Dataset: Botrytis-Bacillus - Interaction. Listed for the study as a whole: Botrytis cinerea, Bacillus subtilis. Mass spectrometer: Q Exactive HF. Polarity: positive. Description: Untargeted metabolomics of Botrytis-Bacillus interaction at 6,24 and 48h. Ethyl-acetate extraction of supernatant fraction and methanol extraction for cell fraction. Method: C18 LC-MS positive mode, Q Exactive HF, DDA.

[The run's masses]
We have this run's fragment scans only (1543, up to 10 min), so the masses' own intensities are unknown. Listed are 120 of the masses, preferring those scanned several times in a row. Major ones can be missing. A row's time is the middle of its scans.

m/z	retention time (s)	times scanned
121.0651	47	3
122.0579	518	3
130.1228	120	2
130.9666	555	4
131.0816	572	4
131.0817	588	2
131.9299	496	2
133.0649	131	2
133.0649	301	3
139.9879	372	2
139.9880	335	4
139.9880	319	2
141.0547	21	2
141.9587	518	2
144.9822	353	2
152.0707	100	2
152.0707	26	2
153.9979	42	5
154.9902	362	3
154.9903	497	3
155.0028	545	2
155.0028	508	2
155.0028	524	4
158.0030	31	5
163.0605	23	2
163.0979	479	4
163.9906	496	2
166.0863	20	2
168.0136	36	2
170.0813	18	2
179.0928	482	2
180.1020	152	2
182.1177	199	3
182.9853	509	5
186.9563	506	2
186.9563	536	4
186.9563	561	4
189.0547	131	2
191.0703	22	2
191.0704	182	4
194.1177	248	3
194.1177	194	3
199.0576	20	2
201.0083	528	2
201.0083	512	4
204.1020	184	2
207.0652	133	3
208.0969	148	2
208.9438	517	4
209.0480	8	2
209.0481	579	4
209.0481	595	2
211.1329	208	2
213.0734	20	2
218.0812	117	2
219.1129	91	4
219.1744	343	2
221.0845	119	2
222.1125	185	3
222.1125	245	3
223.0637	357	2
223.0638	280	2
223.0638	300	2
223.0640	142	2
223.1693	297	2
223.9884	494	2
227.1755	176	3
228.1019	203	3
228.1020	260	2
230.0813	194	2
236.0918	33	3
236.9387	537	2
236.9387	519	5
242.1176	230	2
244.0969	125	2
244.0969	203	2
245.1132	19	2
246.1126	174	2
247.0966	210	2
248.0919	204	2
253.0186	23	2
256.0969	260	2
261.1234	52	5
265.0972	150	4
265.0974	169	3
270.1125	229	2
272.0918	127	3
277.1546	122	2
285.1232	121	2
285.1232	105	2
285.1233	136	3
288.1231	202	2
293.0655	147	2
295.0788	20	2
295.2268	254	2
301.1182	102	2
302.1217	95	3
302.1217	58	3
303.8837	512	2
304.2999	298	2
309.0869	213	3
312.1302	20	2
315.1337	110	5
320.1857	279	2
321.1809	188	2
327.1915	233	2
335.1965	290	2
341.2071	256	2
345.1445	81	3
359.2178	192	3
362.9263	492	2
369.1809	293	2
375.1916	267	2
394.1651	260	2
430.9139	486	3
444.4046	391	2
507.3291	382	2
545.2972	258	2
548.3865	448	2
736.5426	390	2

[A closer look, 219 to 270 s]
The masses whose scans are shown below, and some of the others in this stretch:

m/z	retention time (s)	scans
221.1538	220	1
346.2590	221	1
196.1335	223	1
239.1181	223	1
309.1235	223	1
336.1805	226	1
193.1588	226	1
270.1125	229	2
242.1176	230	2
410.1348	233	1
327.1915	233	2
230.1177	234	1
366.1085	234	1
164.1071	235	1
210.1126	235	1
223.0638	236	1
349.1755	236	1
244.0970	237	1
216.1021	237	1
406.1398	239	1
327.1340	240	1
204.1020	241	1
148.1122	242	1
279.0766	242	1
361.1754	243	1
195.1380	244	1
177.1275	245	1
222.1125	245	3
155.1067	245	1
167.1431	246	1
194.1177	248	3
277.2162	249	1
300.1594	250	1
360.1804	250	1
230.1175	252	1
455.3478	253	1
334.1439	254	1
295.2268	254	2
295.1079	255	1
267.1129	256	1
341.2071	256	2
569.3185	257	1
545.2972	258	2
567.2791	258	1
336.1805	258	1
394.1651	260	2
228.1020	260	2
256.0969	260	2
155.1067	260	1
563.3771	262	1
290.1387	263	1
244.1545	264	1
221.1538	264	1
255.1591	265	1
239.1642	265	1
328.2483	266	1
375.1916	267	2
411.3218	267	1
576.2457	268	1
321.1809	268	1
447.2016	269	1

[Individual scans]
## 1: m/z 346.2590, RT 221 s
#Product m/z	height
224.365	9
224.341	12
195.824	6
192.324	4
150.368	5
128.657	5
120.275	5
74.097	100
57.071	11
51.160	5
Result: Tentative composition C18H36NO5+.
Peaks:
57.071 C4H9+
74.097 C4H12N+

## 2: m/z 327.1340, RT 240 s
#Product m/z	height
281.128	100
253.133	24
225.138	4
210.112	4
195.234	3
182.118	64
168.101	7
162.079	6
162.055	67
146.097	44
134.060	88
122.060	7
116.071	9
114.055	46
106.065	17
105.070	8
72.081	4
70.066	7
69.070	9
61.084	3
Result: Ion C18H19N2O4+, likely [M+H]+ of C18H18N2O4; structure open. Likely class: Carboxylic acids and derivatives.
Peaks:
69.070 C5H9+
70.066 C4H8N+
72.081 C4H10N+
105.070 C8H9+
106.065 C7H8N+
114.055 C5H8NO2+
116.071 C5H10NO2+
122.060 C7H8NO+
134.060 C8H8NO+
146.097 C10H12N+
162.055 C9H8NO2+
168.101 C9H14NO2+
225.138 C15H17N2+
253.133 C16H17N2O+ (loss of C2H2O3)
281.128 C17H17N2O2+ (loss of CH2O2)

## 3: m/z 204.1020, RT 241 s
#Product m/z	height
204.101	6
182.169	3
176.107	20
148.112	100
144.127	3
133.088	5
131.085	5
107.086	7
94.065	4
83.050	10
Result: Composition C12H14NO2+; not identified further.
Peaks:
83.050 C5H7O+
107.086 C8H11+ (loss of C4H3NO2)
131.085 C10H11+ (loss of C2H3NO2)
148.112 C10H14N+ (loss of C2O2)
176.107 C11H14NO+ (loss of CO)
204.101 precursor

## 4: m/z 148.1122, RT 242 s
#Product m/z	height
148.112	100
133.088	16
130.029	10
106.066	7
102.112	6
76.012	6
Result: Ion C10H14N+, likely [M+H]+ of C10H13N; structure open.
Chance of each structure for C10H13N [M+H]+:
Actinidine, Cc1cncc2c1CCC2C (0.24)
1-ethenyl-2-ethylidene-3-methylpyridine, C=CN1C=CC=C(C)C1=CC (0.05)
7-methyl-5,6,7,8-tetrahydroisoquinoline, CC1CCc2ccncc2C1 (0.05)
not listed (0.66)
Peaks:
106.066 C7H8N+ (loss of C3H6)
148.112 precursor

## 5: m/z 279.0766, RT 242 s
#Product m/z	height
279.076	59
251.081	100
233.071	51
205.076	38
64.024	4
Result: Ion C16H11N2O3+, likely [M+H]+ of C16H10N2O3; structure open.
Chance of each structure for C16H10N2O3 [M+H]+:
1-(furan-3-yl)-9H-pyrido[3,4-b]indole-3-carboxylic acid, O=C(O)c1cc2c([nH]c3ccccc32)c(-c2ccoc2)n1 (0.24)
Dehydroxymethylflazine, O=C(O)c1cc2c([nH]c3ccccc32)c(-c2ccco2)n1 (0.23)
O=C(O)C(=O)c1c[nH]c2c1ccc1c3ccccc3[nH]c12 (0.04)
11-oxo-5,10-dihydroindolo[3,2-b]quinoline-9-carboxylic acid, O=C(O)c1cccc2c1[nH]c1c(=O)c3ccccc3[nH]c12 (0.03)
not listed (0.46)
Peaks:
205.076 C14H9N2+ (loss of C2H2O3)
233.071 C15H9N2O+ (loss of CH2O2)
251.081 C15H11N2O2+ (loss of CO)
279.076 precursor

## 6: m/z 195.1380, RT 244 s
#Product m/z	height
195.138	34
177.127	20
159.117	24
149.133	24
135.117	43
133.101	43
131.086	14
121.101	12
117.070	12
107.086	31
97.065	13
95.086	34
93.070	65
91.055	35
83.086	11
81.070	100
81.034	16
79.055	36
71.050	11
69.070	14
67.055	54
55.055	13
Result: Composition C12H19O2+; not identified further.
Peaks:
55.055 C4H7+
67.055 C5H7+
69.070 C5H9+
71.050 C4H7O+
79.055 C6H7+
81.034 C5H5O+
81.070 C6H9+
83.086 C6H11+
91.055 C7H7+
93.070 C7H9+
95.086 C7H11+
97.065 C6H9O+ (loss of C6H10O)
107.086 C8H11+ (loss of C4H8O2)
117.070 C9H9+
121.101 C9H13+ (loss of C3H6O2)
131.086 C10H11+
133.101 C10H13+ (loss of C2H6O2)
135.117 C10H15+ (loss of C2H4O2)
149.133 C11H17+ (loss of CH2O2)
159.117 C12H15+ (loss of 2 H2O)
195.138 precursor

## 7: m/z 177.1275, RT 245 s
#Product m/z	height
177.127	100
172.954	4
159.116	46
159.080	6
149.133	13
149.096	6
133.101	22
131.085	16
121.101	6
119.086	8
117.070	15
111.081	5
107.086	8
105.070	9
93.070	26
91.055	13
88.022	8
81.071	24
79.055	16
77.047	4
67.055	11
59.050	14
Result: Ion C12H17O+, likely [M+H]+ of C12H16O; structure open.
Peaks:
59.050 C3H7O+
67.055 C5H7+
79.055 C6H7+ (loss of C6H10O)
81.071 C6H9+ (loss of C6H8O)
91.055 C7H7+ (loss of C5H10O)
93.070 C7H9+ (loss of C5H8O)
105.070 C8H9+ (loss of C4H8O)
107.086 C8H11+ (loss of C4H6O)
111.081 C7H11O+ (loss of C5H6)
117.070 C9H9+ (loss of C3H8O)
119.086 C9H11+ (loss of C3H6O)
121.101 C9H13+ (loss of C3H4O)
131.085 C10H11+ (loss of C2H6O)
133.101 C10H13+ (loss of C2H4O)
149.096 C10H13O+ (loss of C2H4)
149.133 C11H17+ (loss of CO)
159.116 C12H15+ (loss of H2O)
177.127 precursor

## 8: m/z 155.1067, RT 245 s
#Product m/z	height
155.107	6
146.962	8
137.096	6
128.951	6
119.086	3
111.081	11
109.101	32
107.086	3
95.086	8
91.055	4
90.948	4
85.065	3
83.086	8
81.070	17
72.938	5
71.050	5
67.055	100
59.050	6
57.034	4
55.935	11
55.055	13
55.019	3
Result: Ion C9H15O2+, likely [M+H]+ of C9H14O2; structure open.
Peaks:
55.055 C4H7+
57.034 C3H5O+ (loss of C6H10O)
59.050 C3H7O+ (loss of C6H8O)
67.055 C5H7+ (loss of C4H8O2)
71.050 C4H7O+ (loss of C5H8O)
81.070 C6H9+ (loss of C3H6O2)
83.086 C6H11+ (loss of C3H4O2)
91.055 C7H7+
95.086 C7H11+ (loss of C2H4O2)
109.101 C8H13+ (loss of CH2O2)
111.081 C7H11O+ (loss of C2H4O)
137.096 C9H13O+ (loss of H2O)
155.107 precursor

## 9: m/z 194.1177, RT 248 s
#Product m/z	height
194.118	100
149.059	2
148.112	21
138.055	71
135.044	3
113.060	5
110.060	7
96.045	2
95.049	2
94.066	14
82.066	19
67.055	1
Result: Composition C11H16NO2+; not identified further. May be an in-source fragment.
Peaks:
82.066 C5H8N+
94.066 C6H8N+
110.060 C6H8NO+ (loss of C5H8O)
113.060 C6H9O2+ (loss of C5H7N)
135.044 C8H7O2+ (loss of C3H9N)
138.055 C7H8NO2+ (loss of C4H8)
148.112 C10H14N+ (loss of CH2O2)
194.118 precursor

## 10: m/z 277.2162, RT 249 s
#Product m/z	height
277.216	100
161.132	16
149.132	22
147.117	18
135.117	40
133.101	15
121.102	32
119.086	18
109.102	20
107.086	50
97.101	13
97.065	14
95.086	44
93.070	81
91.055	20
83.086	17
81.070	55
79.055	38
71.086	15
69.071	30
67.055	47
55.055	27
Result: Composition C18H29O2+; not identified further.
Peaks:
55.055 C4H7+
67.055 C5H7+
69.071 C5H9+
71.086 C5H11+
79.055 C6H7+
81.070 C6H9+
83.086 C6H11+
91.055 C7H7+
93.070 C7H9+
95.086 C7H11+
97.065 C6H9O+
97.101 C7H13+
107.086 C8H11+
109.102 C8H13+
119.086 C9H11+
121.102 C9H13+
133.101 C10H13+
135.117 C10H15+
147.117 C11H15+
149.132 C11H17+
161.132 C12H17+
277.216 precursor

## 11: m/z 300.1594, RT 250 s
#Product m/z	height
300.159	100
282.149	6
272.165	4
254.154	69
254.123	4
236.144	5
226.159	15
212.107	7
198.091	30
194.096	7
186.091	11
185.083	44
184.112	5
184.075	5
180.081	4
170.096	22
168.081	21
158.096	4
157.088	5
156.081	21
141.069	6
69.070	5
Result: Composition C18H22NO3+; not identified further. Likely class: Carboxylic acids and derivatives.
Peaks:
69.070 C5H9+
141.069 C11H9+
156.081 C11H10N+
168.081 C12H10N+
170.096 C12H12N+
180.081 C13H10N+
184.075 C12H10NO+
184.112 C13H14N+
185.083 C12H11NO+•
186.091 C12H12NO+
194.096 C14H12N+
198.091 C13H12NO+
212.107 C14H14NO+ (loss of C4H8O2)
226.159 C16H20N+ (loss of C2H2O3)
236.144 C17H18N+ (loss of CH2O2 + H2O)
254.154 C17H20NO+ (loss of CH2O2)
272.165 C17H22NO2+ (loss of CO)
282.149 C18H20NO2+ (loss of H2O)
300.159 precursor

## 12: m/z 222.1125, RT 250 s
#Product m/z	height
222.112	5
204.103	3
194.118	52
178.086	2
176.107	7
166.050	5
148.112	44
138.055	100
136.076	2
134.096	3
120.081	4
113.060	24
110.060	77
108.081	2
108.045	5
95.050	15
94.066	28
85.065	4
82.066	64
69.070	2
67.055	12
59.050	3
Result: Ion C12H16NO3+, likely [M+H]+ of C12H15NO3; structure open.
Chance of each structure for C12H15NO3 [M+H]+:
CCC(C)C1C(=O)OCc2ccc(C=O)n21 (0.24)
Cc1ccc(C=O)n1C1C(=O)OC(C)C1C (in silico) (0.03)
not listed (0.73)
Peaks:
67.055 C5H7+
82.066 C5H8N+
85.065 C5H9O+
94.066 C6H8N+
95.050 C6H7O+
108.045 C6H6NO+
110.060 C6H8NO+
113.060 C6H9O2+
138.055 C7H8NO2+ (loss of C5H8O)
148.112 C10H14N+ (loss of C2H2O3)
166.050 C8H8NO3+ (loss of C4H8)
176.107 C11H14NO+ (loss of CH2O2)
194.118 C11H16NO2+ (loss of CO)
222.112 precursor

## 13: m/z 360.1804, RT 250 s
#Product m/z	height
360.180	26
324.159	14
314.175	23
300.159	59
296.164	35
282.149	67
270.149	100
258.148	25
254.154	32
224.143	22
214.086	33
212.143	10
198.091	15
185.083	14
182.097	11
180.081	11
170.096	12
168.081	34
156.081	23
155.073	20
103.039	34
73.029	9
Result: Ion C20H26NO5+, likely [M+H]+ of C20H25NO5; structure open.
Peaks:
73.029 C3H5O2+
103.039 C4H7O3+
155.073 C11H9N+•
156.081 C11H10N+
168.081 C12H10N+
170.096 C12H12N+
180.081 C13H10N+
182.097 C13H12N+
185.083 C12H11NO+•
198.091 C13H12NO+
212.143 C15H18N+
214.086 C13H12NO2+
224.143 C16H18N+
254.154 C17H20NO+
270.149 C17H20NO2+ (loss of C3H6O3)
282.149 C18H20NO2+ (loss of C2H6O3)
296.164 C19H22NO2+ (loss of CH2O2 + H2O)
300.159 C18H22NO3+ (loss of C2H4O2)
314.175 C19H24NO3+ (loss of CH2O2)
324.159 C20H22NO3+ (loss of 2 H2O)
360.180 precursor

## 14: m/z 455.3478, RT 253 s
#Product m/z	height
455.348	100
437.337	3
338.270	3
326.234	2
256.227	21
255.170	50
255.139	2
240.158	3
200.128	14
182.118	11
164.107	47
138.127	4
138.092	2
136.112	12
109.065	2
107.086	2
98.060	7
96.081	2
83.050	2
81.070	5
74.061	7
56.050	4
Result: Composition C25H47N2O5+; not identified further.
Peaks:
56.050 C3H6N+
74.061 C3H8NO+
81.070 C6H9+
98.060 C5H8NO+
107.086 C8H11+
136.112 C9H14N+
138.127 C9H16N+
164.107 C10H14NO+
182.118 C10H16NO2+
200.128 C10H18NO3+
255.170 C13H23N2O3+
256.227 C15H30NO2+
326.234 C18H32NO4+
338.270 C20H36NO3+
437.337 C25H45N2O4+ (loss of H2O)
455.348 precursor

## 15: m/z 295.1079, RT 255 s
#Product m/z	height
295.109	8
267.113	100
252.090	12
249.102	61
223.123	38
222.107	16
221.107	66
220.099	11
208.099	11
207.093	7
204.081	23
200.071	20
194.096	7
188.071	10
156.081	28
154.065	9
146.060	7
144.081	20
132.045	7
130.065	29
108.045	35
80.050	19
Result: Ion C17H15N2O3+, likely [M+H]+ of C17H14N2O3; structure open.
Chance of each structure for C17H14N2O3 [M+H]+:
O=Cc1ccc2n1C(Cc1c[nH]c3ccccc13)C(=O)OC2 (0.09)
O=Cc1ccc2n1C(C(=O)O)Cc1c([nH]c3ccccc13)C2 (in silico) (0.04)
not listed (0.87)
Peaks:
80.050 C5H6N+
108.045 C6H6NO+
130.065 C9H8N+
132.045 C8H6NO+
144.081 C10H10N+
146.060 C9H8NO+
154.065 C11H8N+
156.081 C11H10N+
188.071 C11H10NO2+
194.096 C14H12N+
200.071 C12H10NO2+ (loss of C5H5NO)
204.081 C15H10N+ (loss of C2H5NO3)
207.093 C14H11N2+ (loss of C3H4O3)
220.099 C15H12N2+•
221.107 C15H13N2+ (loss of C2H2O3)
223.123 C15H15N2+ (loss of C2O3)
249.102 C16H13N2O+ (loss of CH2O2)
252.090 C15H12N2O2+•
267.113 C16H15N2O2+ (loss of CO)
295.109 precursor

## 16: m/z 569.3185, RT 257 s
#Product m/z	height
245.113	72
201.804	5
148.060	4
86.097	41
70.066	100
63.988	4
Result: Composition C27H45N4O9+; not identified further.
Peaks:
70.066 C4H8N+
86.097 C5H12N+
245.113 C10H17N2O5+

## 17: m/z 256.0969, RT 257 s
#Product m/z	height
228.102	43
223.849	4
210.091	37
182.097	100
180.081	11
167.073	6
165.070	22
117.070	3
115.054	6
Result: Ion C15H14NO3+, likely [M+H]+ of C15H13NO3; structure open.
Chance of each structure for C15H13NO3 [M+H]+:
O=Cc1ccc2n1C(Cc1ccccc1)C(=O)OC2 (0.31)
not listed (0.69)
Peaks:
115.054 C9H7+
165.070 C13H9+ (loss of C2H5NO3)
180.081 C13H10N+ (loss of C2H4O3)
182.097 C13H12N+ (loss of C2H2O3)
210.091 C14H12NO+ (loss of CH2O2)
228.102 C14H14NO2+ (loss of CO)

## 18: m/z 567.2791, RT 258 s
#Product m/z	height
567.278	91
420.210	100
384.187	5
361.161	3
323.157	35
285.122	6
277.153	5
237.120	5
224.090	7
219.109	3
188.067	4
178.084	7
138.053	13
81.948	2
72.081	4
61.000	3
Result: Ion C28H40N4NaO7+, likely [M+Na]+ of C28H40N4O7; structure open. Likely class: Carboxylic acids and derivatives.
Peaks:
72.081 C4H10N+
138.053 C5H9NNaO2+
178.084 C8H13NNaO2+
188.067 C6H10N3O4+
224.090 C9H15NNaO4+
237.120 C7H17N4O5+
277.153 C13H22N2NaO3+
285.122 C14H18N2NaO3+
323.157 C11H23N4O7+
420.210 C19H31N3NaO6+
567.278 precursor

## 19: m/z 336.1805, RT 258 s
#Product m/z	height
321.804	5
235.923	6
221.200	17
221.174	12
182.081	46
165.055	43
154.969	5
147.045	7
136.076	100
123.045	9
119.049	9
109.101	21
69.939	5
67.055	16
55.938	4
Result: Ion C18H26NO5+, likely [M+H]+ of C18H25NO5; structure open.
Chance of each structure for C18H25NO5 [M+H]+:
3-(4-hydroxyphenyl)-2-(3-oxononanoylamino)propanoic acid, CCCCCCC(=O)CC(=O)NC(Cc1ccc(O)cc1)C(=O)O (0.19)
CC(=O)CCCCCCC(=O)NC(Cc1ccc(O)cc1)C(=O)O (in silico) (0.09)
not listed (0.72)
Peaks:
67.055 C5H7+
109.101 C8H13+
119.049 C8H7O+
123.045 C7H7O2+
136.076 C8H10NO+
147.045 C9H7O2+
165.055 C9H9O3+
182.081 C9H12NO3+

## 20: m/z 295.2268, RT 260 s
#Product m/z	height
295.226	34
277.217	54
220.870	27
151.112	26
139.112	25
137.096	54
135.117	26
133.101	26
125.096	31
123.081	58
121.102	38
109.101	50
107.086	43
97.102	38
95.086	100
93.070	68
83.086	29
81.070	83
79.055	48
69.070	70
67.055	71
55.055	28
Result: Composition C18H31O3+; not identified further.
Peaks:
55.055 C4H7+
67.055 C5H7+
69.070 C5H9+
79.055 C6H7+
81.070 C6H9+
83.086 C6H11+
93.070 C7H9+
95.086 C7H11+
97.102 C7H13+
107.086 C8H11+
109.101 C8H13+
121.102 C9H13+
123.081 C8H11O+
125.096 C8H13O+
133.101 C10H13+
135.117 C10H15+
137.096 C9H13O+
139.112 C9H15O+
151.112 C10H15O+
277.217 C18H29O2+ (loss of H2O)
295.226 precursor

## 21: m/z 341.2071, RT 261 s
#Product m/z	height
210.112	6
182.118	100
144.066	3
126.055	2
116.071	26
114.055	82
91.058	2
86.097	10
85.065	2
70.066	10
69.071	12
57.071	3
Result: Ion C17H29N2O5+, likely [M+H]+ of C17H28N2O5; structure open.
Peaks:
69.071 C5H9+
70.066 C4H8N+
86.097 C5H12N+
114.055 C5H8NO2+
116.071 C5H10NO2+
182.118 C10H16NO2+

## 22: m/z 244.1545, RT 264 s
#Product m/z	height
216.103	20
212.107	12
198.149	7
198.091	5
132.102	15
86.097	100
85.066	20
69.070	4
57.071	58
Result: Composition C12H22NO4+; not identified further.
Peaks:
57.071 C4H9+
85.066 C5H9O+
86.097 C5H12N+
132.102 C6H14NO2+
198.149 C11H20NO2+ (loss of CH2O2)

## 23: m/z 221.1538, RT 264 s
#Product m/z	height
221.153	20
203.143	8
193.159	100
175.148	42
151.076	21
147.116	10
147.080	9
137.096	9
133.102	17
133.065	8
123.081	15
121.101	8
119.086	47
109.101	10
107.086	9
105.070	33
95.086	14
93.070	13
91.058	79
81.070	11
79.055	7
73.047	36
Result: Composition C14H21O2+; not identified further.
Peaks:
79.055 C6H7+
81.070 C6H9+
93.070 C7H9+
95.086 C7H11+
105.070 C8H9+
107.086 C8H11+
109.101 C8H13+
119.086 C9H11+
121.101 C9H13+
123.081 C8H11O+ (loss of C6H10O)
133.065 C9H9O+ (loss of C5H12O)
133.102 C10H13+ (loss of C4H8O2)
137.096 C9H13O+ (loss of C5H8O)
147.080 C10H11O+ (loss of C4H10O)
147.116 C11H15+ (loss of C3H6O2)
151.076 C9H11O2+ (loss of C5H10)
175.148 C13H19+ (loss of CH2O2)
193.159 C13H21O+ (loss of CO)
203.143 C14H19O+ (loss of H2O)
221.153 precursor

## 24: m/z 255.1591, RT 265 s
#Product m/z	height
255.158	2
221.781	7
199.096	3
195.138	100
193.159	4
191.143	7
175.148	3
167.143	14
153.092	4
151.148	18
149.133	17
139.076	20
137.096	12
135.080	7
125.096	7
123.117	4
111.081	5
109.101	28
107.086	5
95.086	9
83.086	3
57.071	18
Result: Ion C14H23O4+, likely [M+H]+ of C14H22O4; structure open.
Peaks:
57.071 C4H9+
95.086 C7H11+
107.086 C8H11+
109.101 C8H13+
111.081 C7H11O+
123.117 C9H15+
125.096 C8H13O+
135.080 C9H11O+
137.096 C9H13O+
139.076 C8H11O2+
149.133 C11H17+
151.148 C11H19+
167.143 C11H19O+ (loss of C3H4O3)
191.143 C13H19O+ (loss of CH2O2 + H2O)
195.138 C12H19O2+ (loss of C2H4O2)
255.158 precursor

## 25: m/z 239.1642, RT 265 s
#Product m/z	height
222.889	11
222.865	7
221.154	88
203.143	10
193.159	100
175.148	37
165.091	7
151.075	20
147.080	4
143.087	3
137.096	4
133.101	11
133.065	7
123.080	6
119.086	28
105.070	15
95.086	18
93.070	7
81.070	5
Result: Level 2: 3,4-Dimethyl-5-pentyl-2-furanpropanoic acid | C14H22O3 | [M+H]+ | CCCCCc1oc(CCC(=O)O)c(C)c1C.
Peaks:
81.070 C6H9+
93.070 C7H9+
95.086 C7H11+
105.070 C8H9+
119.086 C9H11+
123.080 C8H11O+
133.101 C10H13+
137.096 C9H13O+
151.075 C9H11O2+ (loss of C5H12O)
165.091 C10H13O2+ (loss of C4H10O)
175.148 C13H19+ (loss of CH2O2 + H2O)
193.159 C13H21O+ (loss of CH2O2)
203.143 C14H19O+ (loss of 2 H2O)
221.154 C14H21O2+ (loss of H2O)

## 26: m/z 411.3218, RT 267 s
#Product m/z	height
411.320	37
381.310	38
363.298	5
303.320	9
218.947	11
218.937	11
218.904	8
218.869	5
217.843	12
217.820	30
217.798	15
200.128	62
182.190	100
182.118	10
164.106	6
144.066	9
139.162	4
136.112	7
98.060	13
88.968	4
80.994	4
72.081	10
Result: Composition C23H43N2O4+; not identified further.
Peaks:
72.081 C4H10N+
98.060 C5H8NO+
136.112 C9H14N+
144.066 C6H10NO3+
164.106 C10H14NO+
182.118 C10H16NO2+
182.190 C12H24N+
200.128 C10H18NO3+
411.320 precursor

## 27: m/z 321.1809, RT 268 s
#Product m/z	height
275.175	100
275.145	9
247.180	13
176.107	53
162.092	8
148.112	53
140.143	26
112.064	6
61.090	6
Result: Composition C17H25N2O4+; not identified further.
Peaks:
140.143 C9H18N+
148.112 C10H14N+
162.092 C10H12NO+
176.107 C11H14NO+
275.175 C16H23N2O2+ (loss of CH2O2)

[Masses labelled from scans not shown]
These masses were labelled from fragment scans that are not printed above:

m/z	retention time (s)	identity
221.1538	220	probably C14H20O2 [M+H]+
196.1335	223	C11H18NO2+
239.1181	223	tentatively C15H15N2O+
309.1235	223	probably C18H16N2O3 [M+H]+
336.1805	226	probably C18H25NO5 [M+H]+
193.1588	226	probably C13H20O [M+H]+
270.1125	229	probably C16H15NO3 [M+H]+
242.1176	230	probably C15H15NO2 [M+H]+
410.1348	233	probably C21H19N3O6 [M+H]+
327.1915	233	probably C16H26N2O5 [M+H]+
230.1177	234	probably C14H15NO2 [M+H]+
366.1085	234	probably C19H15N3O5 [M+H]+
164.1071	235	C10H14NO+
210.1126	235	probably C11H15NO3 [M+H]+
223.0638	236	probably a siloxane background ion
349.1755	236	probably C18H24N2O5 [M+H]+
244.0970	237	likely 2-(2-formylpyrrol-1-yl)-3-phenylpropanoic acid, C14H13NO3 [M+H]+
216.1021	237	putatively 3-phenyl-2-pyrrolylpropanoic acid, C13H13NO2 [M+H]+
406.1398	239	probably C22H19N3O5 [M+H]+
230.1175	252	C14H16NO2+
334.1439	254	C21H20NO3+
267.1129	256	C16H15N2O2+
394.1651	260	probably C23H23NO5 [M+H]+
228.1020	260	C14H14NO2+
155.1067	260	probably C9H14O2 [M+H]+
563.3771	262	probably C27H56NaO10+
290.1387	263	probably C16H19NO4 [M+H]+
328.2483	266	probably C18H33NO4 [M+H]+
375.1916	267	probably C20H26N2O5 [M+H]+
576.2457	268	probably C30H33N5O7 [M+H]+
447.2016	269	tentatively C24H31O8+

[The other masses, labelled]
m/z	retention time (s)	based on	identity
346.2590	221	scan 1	tentatively C18H36NO5+
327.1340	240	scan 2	probably C18H18N2O4 [M+H]+
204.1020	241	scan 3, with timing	probably [M+H-H2O]+ of the molecule that gives 222.1125 (C12H15NO3)
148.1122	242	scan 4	probably C10H13N [M+H]+
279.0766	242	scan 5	probably C16H10N2O3 [M+H]+
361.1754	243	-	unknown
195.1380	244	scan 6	C12H19O2+
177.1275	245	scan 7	probably C12H16O [M+H]+
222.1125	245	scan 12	probably C12H15NO3 [M+H]+
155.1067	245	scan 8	probably C9H14O2 [M+H]+
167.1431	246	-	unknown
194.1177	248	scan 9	C11H16NO2+
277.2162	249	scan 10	C18H29O2+
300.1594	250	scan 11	C18H22NO3+
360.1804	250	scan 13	probably C20H25NO5 [M+H]+
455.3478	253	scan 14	C25H47N2O5+
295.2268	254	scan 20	C18H31O3+
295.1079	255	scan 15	probably C17H14N2O3 [M+H]+
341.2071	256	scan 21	probably C17H28N2O5 [M+H]+
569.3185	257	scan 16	C27H45N4O9+
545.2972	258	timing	probably [M+H]+ of the molecule that gives 567.2791 (C28H40N4O7)
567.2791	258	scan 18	probably C28H40N4O7 [M+Na]+
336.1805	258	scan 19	probably C18H25NO5 [M+H]+
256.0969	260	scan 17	probably C15H13NO3 [M+H]+
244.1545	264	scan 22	C12H22NO4+
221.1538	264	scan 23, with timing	probably [M+H-H2O]+ of the molecule that gives 239.1642 (putatively 3,4-Dimethyl-5-pentyl-2-furanpropanoic acid)
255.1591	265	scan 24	probably C14H22O4 [M+H]+
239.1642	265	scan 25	putatively 3,4-Dimethyl-5-pentyl-2-furanpropanoic acid, C14H22O3 [M+H]+
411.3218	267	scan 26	C23H43N2O4+
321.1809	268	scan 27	C17H25N2O4+

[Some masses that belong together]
- At 245 s, 2 masses probably come from one molecule, C12H15NO3: 222.1125 [M+H]+ and 204.1020 [M+H-H2O]+.
- At 258 s, 2 masses probably come from one molecule, C28H40N4O7: 567.2791 [M+Na]+ and 545.2972 [M+H]+.
- At 265 s, 2 masses probably come from one molecule, putatively 3,4-Dimethyl-5-pentyl-2-furanpropanoic acid (C14H22O3): 239.1642 [M+H]+ and 221.1538 [M+H-H2O]+.